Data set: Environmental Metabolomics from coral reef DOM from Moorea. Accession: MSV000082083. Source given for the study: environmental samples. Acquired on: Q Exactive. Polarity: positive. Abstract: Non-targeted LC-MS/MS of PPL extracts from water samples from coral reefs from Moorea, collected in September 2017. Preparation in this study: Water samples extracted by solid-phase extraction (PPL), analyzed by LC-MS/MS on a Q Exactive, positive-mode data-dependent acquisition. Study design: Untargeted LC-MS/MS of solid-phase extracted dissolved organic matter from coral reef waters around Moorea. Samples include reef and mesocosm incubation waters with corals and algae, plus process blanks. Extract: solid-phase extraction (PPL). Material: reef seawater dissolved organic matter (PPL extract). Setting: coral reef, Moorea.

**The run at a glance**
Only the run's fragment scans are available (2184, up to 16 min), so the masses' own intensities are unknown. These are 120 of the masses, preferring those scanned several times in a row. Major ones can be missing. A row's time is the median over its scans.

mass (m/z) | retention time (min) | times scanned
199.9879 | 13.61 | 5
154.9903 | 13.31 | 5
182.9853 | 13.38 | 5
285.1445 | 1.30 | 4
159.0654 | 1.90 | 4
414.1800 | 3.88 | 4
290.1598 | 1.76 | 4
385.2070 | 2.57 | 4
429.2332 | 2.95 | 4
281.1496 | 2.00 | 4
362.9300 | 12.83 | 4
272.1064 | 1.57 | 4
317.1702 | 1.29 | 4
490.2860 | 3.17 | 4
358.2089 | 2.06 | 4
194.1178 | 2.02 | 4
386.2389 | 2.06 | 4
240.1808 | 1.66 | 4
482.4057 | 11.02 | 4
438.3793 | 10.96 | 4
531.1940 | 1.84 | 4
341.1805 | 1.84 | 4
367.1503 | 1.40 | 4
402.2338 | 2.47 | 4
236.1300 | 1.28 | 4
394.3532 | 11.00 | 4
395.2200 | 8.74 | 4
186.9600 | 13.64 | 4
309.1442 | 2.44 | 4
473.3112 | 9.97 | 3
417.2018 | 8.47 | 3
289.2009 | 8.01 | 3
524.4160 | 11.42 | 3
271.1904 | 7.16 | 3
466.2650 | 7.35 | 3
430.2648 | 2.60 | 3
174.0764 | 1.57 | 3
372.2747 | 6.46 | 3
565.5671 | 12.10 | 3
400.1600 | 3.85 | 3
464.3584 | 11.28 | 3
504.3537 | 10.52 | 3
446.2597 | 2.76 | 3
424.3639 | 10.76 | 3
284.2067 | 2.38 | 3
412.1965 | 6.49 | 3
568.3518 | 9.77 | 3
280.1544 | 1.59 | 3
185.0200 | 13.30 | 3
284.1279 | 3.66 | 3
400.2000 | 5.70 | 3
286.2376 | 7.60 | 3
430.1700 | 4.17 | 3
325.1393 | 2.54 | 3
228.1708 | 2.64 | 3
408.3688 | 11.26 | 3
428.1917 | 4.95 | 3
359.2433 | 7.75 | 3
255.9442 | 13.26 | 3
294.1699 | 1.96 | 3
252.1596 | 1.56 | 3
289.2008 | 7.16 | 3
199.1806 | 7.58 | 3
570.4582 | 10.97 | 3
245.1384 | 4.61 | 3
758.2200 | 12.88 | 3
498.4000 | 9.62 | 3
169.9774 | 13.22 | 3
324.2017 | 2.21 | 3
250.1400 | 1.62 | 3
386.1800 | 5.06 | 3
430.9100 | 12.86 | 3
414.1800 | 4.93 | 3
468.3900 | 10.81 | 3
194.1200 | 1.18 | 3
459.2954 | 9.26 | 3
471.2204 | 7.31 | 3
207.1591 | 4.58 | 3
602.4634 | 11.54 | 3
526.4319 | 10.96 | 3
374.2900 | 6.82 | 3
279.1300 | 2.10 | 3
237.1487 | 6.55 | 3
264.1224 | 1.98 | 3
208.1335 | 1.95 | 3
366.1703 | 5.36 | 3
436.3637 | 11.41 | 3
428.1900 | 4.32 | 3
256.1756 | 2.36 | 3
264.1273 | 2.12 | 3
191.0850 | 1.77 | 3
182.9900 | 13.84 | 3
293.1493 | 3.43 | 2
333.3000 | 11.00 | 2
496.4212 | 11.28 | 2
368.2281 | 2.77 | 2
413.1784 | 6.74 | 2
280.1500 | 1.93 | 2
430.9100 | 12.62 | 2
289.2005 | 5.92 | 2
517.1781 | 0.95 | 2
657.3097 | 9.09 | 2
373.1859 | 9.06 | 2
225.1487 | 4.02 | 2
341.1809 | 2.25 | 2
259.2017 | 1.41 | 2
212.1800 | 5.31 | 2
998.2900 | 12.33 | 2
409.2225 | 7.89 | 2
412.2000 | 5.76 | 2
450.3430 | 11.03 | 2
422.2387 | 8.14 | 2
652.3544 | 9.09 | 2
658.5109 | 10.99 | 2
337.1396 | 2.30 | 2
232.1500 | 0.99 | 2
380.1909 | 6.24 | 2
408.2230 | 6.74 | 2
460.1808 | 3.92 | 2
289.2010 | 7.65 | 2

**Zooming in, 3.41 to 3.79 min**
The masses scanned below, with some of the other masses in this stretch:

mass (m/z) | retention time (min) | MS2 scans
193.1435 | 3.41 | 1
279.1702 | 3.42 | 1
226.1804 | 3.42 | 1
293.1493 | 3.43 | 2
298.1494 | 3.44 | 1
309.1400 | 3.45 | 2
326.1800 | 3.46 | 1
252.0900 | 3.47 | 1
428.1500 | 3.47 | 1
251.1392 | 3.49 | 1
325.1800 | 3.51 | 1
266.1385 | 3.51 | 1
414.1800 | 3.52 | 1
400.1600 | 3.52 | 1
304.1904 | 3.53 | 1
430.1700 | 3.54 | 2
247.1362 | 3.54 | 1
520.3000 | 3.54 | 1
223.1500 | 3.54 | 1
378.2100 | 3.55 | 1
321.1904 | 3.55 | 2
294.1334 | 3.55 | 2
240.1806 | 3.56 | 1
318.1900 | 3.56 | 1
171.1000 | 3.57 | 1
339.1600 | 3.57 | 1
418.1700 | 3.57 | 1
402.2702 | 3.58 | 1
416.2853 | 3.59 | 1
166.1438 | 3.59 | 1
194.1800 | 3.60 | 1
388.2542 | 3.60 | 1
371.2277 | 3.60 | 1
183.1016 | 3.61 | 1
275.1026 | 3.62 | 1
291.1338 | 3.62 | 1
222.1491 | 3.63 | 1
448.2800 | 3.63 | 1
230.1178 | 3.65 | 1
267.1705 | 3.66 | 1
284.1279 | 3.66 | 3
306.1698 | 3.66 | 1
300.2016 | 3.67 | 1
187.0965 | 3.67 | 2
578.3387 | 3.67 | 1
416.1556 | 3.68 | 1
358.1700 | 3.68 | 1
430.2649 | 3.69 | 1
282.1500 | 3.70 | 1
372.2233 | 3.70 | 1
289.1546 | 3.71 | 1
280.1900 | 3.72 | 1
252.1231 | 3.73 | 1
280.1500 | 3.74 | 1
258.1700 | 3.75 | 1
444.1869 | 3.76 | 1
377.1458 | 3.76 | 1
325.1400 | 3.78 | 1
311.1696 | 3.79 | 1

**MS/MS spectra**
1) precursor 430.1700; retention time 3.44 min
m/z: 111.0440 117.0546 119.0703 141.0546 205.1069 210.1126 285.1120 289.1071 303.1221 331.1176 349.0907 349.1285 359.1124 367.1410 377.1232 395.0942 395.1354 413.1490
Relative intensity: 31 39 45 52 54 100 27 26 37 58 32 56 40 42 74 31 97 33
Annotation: Tentative composition C19H28NO10+. This scan alone may not settle the call.

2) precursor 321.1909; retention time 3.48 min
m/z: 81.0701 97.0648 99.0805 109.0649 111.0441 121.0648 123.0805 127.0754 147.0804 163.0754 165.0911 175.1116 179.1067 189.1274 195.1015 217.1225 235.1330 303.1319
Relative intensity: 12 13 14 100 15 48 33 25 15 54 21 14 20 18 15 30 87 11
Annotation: Ranked ion formulas (unconfirmed): C15H29O7+, score 0.73. If right, neutral C15H28O7, [M+H]+. If C15H29O7+: fragments: 235.1330 C14H19O3+, 109.0649 C7H9O+.

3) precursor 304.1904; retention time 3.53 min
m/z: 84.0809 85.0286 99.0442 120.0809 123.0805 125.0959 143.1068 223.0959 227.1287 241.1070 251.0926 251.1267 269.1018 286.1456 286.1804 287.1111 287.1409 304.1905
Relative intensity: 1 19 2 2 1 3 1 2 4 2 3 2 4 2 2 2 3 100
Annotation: Losses from the precursor: H2O to 286.1804. Ranked ion formulas (unconfirmed): C18H26NO3+, score 0.70. If right, neutral C18H25NO3, [M+H]+. If C18H26NO3+: assigned ions: 286.1804 C18H24NO2+, 125.0959 C8H13O+, 85.0286 C4H5O2+.

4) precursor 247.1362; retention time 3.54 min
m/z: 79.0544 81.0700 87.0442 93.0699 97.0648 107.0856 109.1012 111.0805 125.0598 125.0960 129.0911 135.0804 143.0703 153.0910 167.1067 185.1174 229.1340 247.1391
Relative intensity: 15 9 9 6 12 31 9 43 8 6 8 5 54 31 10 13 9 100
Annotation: Ranked ion formulas (unconfirmed): C12H23O3S+, score 0.67. If right, neutral C12H22O3S, [M+H]+. If C12H23O3S+: peaks explained: 153.0910 C9H13O2+, 143.0703 C7H11O3+, 111.0805 C7H11O+.

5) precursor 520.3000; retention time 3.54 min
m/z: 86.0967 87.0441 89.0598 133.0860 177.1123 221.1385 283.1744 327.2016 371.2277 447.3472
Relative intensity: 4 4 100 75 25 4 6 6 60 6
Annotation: By mass alone: 133.0860 C6H13O3+, 89.0598 C4H9O2+. Often a marker: 133.0860 (polyethylene glycol unit), 89.0598 (polyethylene glycol unit); isomers are possible.

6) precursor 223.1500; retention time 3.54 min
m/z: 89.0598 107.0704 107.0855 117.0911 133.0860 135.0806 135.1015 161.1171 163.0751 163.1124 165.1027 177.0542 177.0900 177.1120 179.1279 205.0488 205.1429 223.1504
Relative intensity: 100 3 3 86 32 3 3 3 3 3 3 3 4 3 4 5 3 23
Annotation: No confident match or formula.

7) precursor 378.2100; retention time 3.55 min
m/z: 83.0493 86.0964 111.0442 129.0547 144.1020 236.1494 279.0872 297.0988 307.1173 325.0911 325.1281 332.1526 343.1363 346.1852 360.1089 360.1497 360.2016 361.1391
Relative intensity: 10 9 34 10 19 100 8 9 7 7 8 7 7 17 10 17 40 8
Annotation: By mass alone: 144.1020 C7H14NO2+, 129.0547 C6H9O3+, 111.0442 C6H7O2+, 86.0964 C5H12N+, 83.0493 C5H7O+.

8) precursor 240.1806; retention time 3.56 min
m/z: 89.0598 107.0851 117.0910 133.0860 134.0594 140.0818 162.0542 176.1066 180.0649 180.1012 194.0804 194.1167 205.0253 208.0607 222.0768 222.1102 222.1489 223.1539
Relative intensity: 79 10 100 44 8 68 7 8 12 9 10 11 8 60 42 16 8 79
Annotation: Losses from the precursor: NH3 to 223.1539. Tentative composition C10H26NO5+. This ion alone may not settle the call.

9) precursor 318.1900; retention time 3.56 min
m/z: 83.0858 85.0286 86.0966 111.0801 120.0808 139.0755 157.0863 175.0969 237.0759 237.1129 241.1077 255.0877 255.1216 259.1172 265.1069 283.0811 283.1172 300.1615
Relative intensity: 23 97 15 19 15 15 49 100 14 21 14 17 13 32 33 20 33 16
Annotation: Losses from the precursor: C3H9N to 259.1172. Fragments: 175.0969 C8H15O4+, 85.0286 C4H5O2+. A weak lead: CAR 8:1;O2, C15H27NO6, [M+H]+.

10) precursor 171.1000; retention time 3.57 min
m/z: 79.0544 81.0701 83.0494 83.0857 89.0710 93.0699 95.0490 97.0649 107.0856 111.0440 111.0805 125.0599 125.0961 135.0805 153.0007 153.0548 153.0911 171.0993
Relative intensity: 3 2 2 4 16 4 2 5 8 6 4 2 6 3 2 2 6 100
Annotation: Tentative composition C7H16NaO3+. This ion alone may not settle the call.

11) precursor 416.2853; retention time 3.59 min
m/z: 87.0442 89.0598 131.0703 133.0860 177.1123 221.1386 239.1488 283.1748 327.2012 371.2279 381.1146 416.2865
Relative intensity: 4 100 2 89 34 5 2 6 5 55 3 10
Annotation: Losses from the precursor: C2H7N to 371.2279. Assigned ions: 371.2279 C16H35O9+, 283.1748 C12H27O7+, 221.1386 C10H21O5+, 177.1123 C8H17O4+, 133.0860 C6H13O3+, 89.0598 C4H9O2+. Likely formula C18H38O9 ([M+NH4]+, ion C18H42NO9+).
Ranked candidates for C18H38O9 [M+NH4]+: 41% 3,6,9,12,15,18,21,24-octaoxahexacosan-1-ol, CCOCCOCCOCCOCCOCCOCCOCCOCCO | 59% something else

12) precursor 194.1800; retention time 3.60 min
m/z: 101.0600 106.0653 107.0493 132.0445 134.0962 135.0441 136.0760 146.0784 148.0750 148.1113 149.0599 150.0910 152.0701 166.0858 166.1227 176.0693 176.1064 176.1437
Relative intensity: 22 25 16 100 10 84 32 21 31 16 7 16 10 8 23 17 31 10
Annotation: No confident match or formula.

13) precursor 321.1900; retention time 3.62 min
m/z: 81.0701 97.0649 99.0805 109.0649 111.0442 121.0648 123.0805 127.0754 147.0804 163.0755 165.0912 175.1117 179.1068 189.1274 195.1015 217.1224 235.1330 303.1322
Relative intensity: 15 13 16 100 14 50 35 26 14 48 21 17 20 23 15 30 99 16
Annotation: Peaks explained: 235.1330 C14H19O3+, 163.0755 C10H11O2+, 121.0648 C8H9O+, 109.0649 C7H9O+. Likely formula C15H28O7 ([M+H]+, ion C15H29O7+).

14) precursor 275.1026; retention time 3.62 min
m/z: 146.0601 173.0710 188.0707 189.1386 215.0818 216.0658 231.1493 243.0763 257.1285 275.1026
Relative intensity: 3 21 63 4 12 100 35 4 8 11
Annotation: Losses from the precursor: C2H4O2 to 215.0818. Tentative composition C14H15N2O4+. This scan alone may not settle the call.

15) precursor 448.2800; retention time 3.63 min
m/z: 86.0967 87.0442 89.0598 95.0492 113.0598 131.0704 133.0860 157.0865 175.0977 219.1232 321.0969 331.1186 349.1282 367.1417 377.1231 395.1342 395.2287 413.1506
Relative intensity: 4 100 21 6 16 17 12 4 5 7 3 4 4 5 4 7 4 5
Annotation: By mass alone: 133.0860 C6H13O3+, 131.0704 C6H11O3+, 113.0598 C6H9O2+, 89.0598 C4H9O2+, 87.0442 C4H7O2+. Often a marker: 89.0598 (polyethylene glycol unit); isomers are possible.

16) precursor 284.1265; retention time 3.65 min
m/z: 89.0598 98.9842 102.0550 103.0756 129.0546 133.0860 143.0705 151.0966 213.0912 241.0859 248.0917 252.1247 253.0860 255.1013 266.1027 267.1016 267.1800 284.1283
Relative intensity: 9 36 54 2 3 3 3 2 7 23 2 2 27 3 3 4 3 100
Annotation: By mass alone: 143.0705 C7H11O3+, 133.0860 C6H13O3+, 129.0546 C6H9O3+, 102.0550 C4H8NO2+, 89.0598 C4H9O2+. Often a marker: 89.0598 (polyethylene glycol unit); isomers are possible.

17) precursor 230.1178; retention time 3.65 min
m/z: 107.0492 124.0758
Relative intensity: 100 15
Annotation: Tentative composition C14H16NO2+.

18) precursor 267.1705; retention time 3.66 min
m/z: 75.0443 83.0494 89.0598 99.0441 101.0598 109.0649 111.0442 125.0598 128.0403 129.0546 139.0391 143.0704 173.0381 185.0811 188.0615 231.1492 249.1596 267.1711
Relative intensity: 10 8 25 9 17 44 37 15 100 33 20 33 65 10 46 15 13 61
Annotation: Losses from the precursor: H2O to 249.1596, 2 H2O to 231.1492. Likely formula C14H22N2O3 ([M+H]+, ion C14H23N2O3+). This scan alone may not settle the call.

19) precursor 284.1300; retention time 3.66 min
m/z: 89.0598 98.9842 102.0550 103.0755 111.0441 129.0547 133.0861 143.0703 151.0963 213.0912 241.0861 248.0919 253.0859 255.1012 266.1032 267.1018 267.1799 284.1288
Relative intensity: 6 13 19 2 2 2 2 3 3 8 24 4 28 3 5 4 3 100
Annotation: By mass alone: 143.0703 C7H11O3+, 129.0547 C6H9O3+, 111.0441 C6H7O2+, 102.0550 C4H8NO2+, 89.0598 C4H9O2+. Often a marker: 89.0598 (polyethylene glycol unit); isomers are possible.

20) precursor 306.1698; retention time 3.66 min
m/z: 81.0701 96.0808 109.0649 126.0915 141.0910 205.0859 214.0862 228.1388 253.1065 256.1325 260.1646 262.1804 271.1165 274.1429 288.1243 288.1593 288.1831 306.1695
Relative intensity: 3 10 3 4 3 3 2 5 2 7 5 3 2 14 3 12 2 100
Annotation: Losses from the precursor: H2O to 288.1593, CH4O to 274.1429, CO2 to 262.1804, CH2O2 to 260.1646. Assigned product ions: 288.1593 C17H22NO3+, 256.1325 C16H18NO2+, 96.0808 C6H10N+. Likely formula C17H23NO4 ([M+H]+, ion C17H24NO4+).

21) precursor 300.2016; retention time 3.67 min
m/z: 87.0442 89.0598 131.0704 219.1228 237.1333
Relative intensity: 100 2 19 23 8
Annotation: Assigned product ions: 237.1333 C10H21O6+, 219.1228 C10H19O5+, 131.0704 C6H11O3+, 87.0442 C4H7O2+. [M+NH4]+ of C12H26O7; best candidate, uncertain: Hexaethylene glycol, OCCOCCOCCOCCOCCOCCO.
Ranked candidates for C12H26O7 [M+NH4]+: 61% Hexaethylene glycol, OCCOCCOCCOCCOCCOCCO | 39% something else

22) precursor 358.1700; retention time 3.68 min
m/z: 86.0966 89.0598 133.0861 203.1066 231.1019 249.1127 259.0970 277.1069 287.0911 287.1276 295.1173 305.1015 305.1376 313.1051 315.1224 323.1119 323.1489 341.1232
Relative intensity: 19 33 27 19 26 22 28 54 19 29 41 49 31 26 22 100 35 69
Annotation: By mass alone: 133.0861 C6H13O3+, 89.0598 C4H9O2+, 86.0966 C5H12N+. Often a marker: 133.0861 (polyethylene glycol unit), 89.0598 (polyethylene glycol unit), 86.0966 (leucine or isoleucine immonium); isomers are possible.

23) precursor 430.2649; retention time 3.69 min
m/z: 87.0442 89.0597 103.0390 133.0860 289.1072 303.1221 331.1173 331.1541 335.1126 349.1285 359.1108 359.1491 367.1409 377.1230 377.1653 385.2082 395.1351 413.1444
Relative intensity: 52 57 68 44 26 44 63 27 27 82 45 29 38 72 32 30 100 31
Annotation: Losses from the precursor: C2H7N to 385.2082. Assigned ions: 103.0390 C4H7O3+, 89.0597 C4H9O2+. The ion is C18H40NO10+. Much of the strong signal is not assigned to this ion.

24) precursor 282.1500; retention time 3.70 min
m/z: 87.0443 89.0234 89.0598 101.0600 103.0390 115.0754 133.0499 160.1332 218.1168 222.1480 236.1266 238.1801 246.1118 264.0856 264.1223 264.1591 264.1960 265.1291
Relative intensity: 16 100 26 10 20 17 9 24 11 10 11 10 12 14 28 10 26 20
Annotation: By mass alone: 160.1332 C8H18NO2+, 115.0754 C6H11O2+, 103.0390 C4H7O3+, 89.0598 C4H9O2+, 89.0234 C3H5O3+. Often a marker: 89.0598 (polyethylene glycol unit); isomers are possible.

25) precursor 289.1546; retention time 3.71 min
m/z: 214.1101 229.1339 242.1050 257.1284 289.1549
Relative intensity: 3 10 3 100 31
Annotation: Losses from the precursor: CH4O to 257.1284, C2H4O2 to 229.1339. [M+H]+ of C16H20N2O3; best candidate, uncertain: COC(=O)c1ccc(C)cc1C1=NC(C)(C(C)C)C(=O)N1.
Ranked candidates for C16H20N2O3 [M+H]+: 62% COC(=O)c1ccc(C)cc1C1=NC(C)(C(C)C)C(=O)N1 | 16% Imazamethabenz methyl (meta), COC(=O)c1cc(C)ccc1C1=NC(C)(C(C)C)C(=O)N1 | 6% Rollipyrrole, C=CC1=C(C)C(=O)NC1(C=C1NC(=O)C(CC)=C1C)OC | 4% CCC1=C(C)C(=O)NC1=Cc1[nH]c(C)c(C(=O)OC)c1C | 12% something else

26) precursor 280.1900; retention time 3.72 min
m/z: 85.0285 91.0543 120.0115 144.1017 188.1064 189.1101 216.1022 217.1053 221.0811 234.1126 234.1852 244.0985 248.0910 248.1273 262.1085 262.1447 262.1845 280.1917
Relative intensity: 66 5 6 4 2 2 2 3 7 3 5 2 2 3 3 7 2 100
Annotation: Fragment formulas: 234.1852 C15H24NO+, 85.0285 C4H5O2+. Tentative composition C16H26NO3+.

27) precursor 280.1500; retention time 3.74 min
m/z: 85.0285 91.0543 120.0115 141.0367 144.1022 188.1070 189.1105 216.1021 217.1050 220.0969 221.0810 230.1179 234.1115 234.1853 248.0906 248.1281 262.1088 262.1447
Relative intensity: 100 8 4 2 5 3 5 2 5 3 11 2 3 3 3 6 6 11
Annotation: By mass alone: 144.1022 C7H14NO2+, 85.0285 C4H5O2+.

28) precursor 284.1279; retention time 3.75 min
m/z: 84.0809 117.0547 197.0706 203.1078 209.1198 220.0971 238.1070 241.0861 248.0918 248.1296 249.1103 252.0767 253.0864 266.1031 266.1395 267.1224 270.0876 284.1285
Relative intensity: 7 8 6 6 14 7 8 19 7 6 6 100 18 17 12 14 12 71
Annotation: Losses from the precursor: CH5N to 253.0864. Assigned product ions: 253.0864 C16H13O3+, 241.0861 C15H13O3+, 220.0971 C12H14NO3+, 117.0547 C5H9O3+. Tentative composition C17H18NO3+.

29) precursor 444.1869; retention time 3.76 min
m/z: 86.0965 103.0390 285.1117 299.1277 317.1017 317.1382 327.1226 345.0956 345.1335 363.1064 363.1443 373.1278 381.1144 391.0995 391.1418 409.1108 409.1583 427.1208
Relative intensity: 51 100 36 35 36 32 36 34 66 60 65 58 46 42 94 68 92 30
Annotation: The ion is C20H30NO10+. This scan alone may not settle the call.

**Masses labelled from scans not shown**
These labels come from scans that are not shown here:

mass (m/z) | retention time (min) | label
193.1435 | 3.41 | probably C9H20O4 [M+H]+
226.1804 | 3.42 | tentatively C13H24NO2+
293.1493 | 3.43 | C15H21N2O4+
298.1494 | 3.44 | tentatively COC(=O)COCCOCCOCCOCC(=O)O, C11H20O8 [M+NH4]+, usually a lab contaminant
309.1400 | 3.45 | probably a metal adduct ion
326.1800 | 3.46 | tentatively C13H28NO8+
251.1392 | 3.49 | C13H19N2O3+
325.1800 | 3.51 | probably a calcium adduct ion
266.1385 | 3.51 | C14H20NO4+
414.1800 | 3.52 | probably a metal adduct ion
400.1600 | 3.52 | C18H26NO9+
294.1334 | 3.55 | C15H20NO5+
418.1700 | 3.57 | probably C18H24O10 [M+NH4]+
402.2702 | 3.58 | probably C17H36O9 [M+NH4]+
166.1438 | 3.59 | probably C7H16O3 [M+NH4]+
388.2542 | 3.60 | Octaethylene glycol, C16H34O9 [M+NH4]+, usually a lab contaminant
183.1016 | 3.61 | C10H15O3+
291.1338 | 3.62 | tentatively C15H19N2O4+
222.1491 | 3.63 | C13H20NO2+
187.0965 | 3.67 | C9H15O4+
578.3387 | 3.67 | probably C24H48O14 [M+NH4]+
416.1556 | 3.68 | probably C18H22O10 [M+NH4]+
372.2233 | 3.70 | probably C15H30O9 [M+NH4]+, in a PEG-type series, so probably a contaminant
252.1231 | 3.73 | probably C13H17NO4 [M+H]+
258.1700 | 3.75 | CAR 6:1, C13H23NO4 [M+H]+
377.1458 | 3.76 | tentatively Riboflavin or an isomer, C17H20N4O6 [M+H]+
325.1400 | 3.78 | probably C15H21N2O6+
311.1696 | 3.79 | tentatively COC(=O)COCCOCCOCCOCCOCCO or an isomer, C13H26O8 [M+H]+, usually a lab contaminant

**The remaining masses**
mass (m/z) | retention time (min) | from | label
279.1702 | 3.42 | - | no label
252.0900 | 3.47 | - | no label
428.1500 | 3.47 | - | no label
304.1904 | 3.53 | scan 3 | no label
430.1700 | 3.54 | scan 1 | tentatively C19H28NO10+
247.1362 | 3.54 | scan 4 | no label
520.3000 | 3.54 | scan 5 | no label
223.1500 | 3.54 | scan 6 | no label
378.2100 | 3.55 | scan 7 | no label
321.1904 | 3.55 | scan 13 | probably C15H28O7 [M+H]+
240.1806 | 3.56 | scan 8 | tentatively C10H26NO5+
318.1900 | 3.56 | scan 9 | tentatively CAR 8:1;O2, C15H27NO6 [M+H]+
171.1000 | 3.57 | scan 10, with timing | probably [M+Na]+ of the molecule that gives 166.1438 (C7H16O3)
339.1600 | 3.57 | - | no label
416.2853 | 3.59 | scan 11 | probably C18H38O9 [M+NH4]+, in a PEG-type series, so probably a contaminant
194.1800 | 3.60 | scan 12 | no label
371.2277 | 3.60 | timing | probably [M+H]+ of the molecule that gives 388.2542 (Octaethylene glycol), usually a lab contaminant
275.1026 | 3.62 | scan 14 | tentatively C14H15N2O4+
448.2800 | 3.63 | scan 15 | no label
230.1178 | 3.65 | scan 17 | tentatively C14H16NO2+
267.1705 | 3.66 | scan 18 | probably C14H22N2O3 [M+H]+
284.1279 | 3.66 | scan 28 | tentatively C17H18NO3+
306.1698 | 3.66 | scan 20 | probably C17H23NO4 [M+H]+
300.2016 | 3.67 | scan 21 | tentatively Hexaethylene glycol, C12H26O7 [M+NH4]+, usually a lab contaminant
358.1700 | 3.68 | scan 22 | no label
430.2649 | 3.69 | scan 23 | probably C18H40NO10+ (the spectrum may be mixed)
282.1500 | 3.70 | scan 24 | no label
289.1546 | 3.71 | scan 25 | tentatively COC(=O)c1ccc(C)cc1C1=NC(C)(C(C)C)C(=O)N1, C16H20N2O3 [M+H]+
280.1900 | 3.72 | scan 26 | tentatively C16H26NO3+
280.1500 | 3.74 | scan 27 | no label
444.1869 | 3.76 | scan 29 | probably C20H30NO10+

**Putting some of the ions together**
- At 3.59 min, 2 masses probably come from one molecule, C7H16O3: 166.1438 [M+NH4]+ and 171.1000 [M+Na]+.
- At 3.60 min, 2 masses probably come from one molecule, Octaethylene glycol (C16H34O9), usually a lab contaminant: 388.2542 [M+NH4]+ and 371.2277 [M+H]+.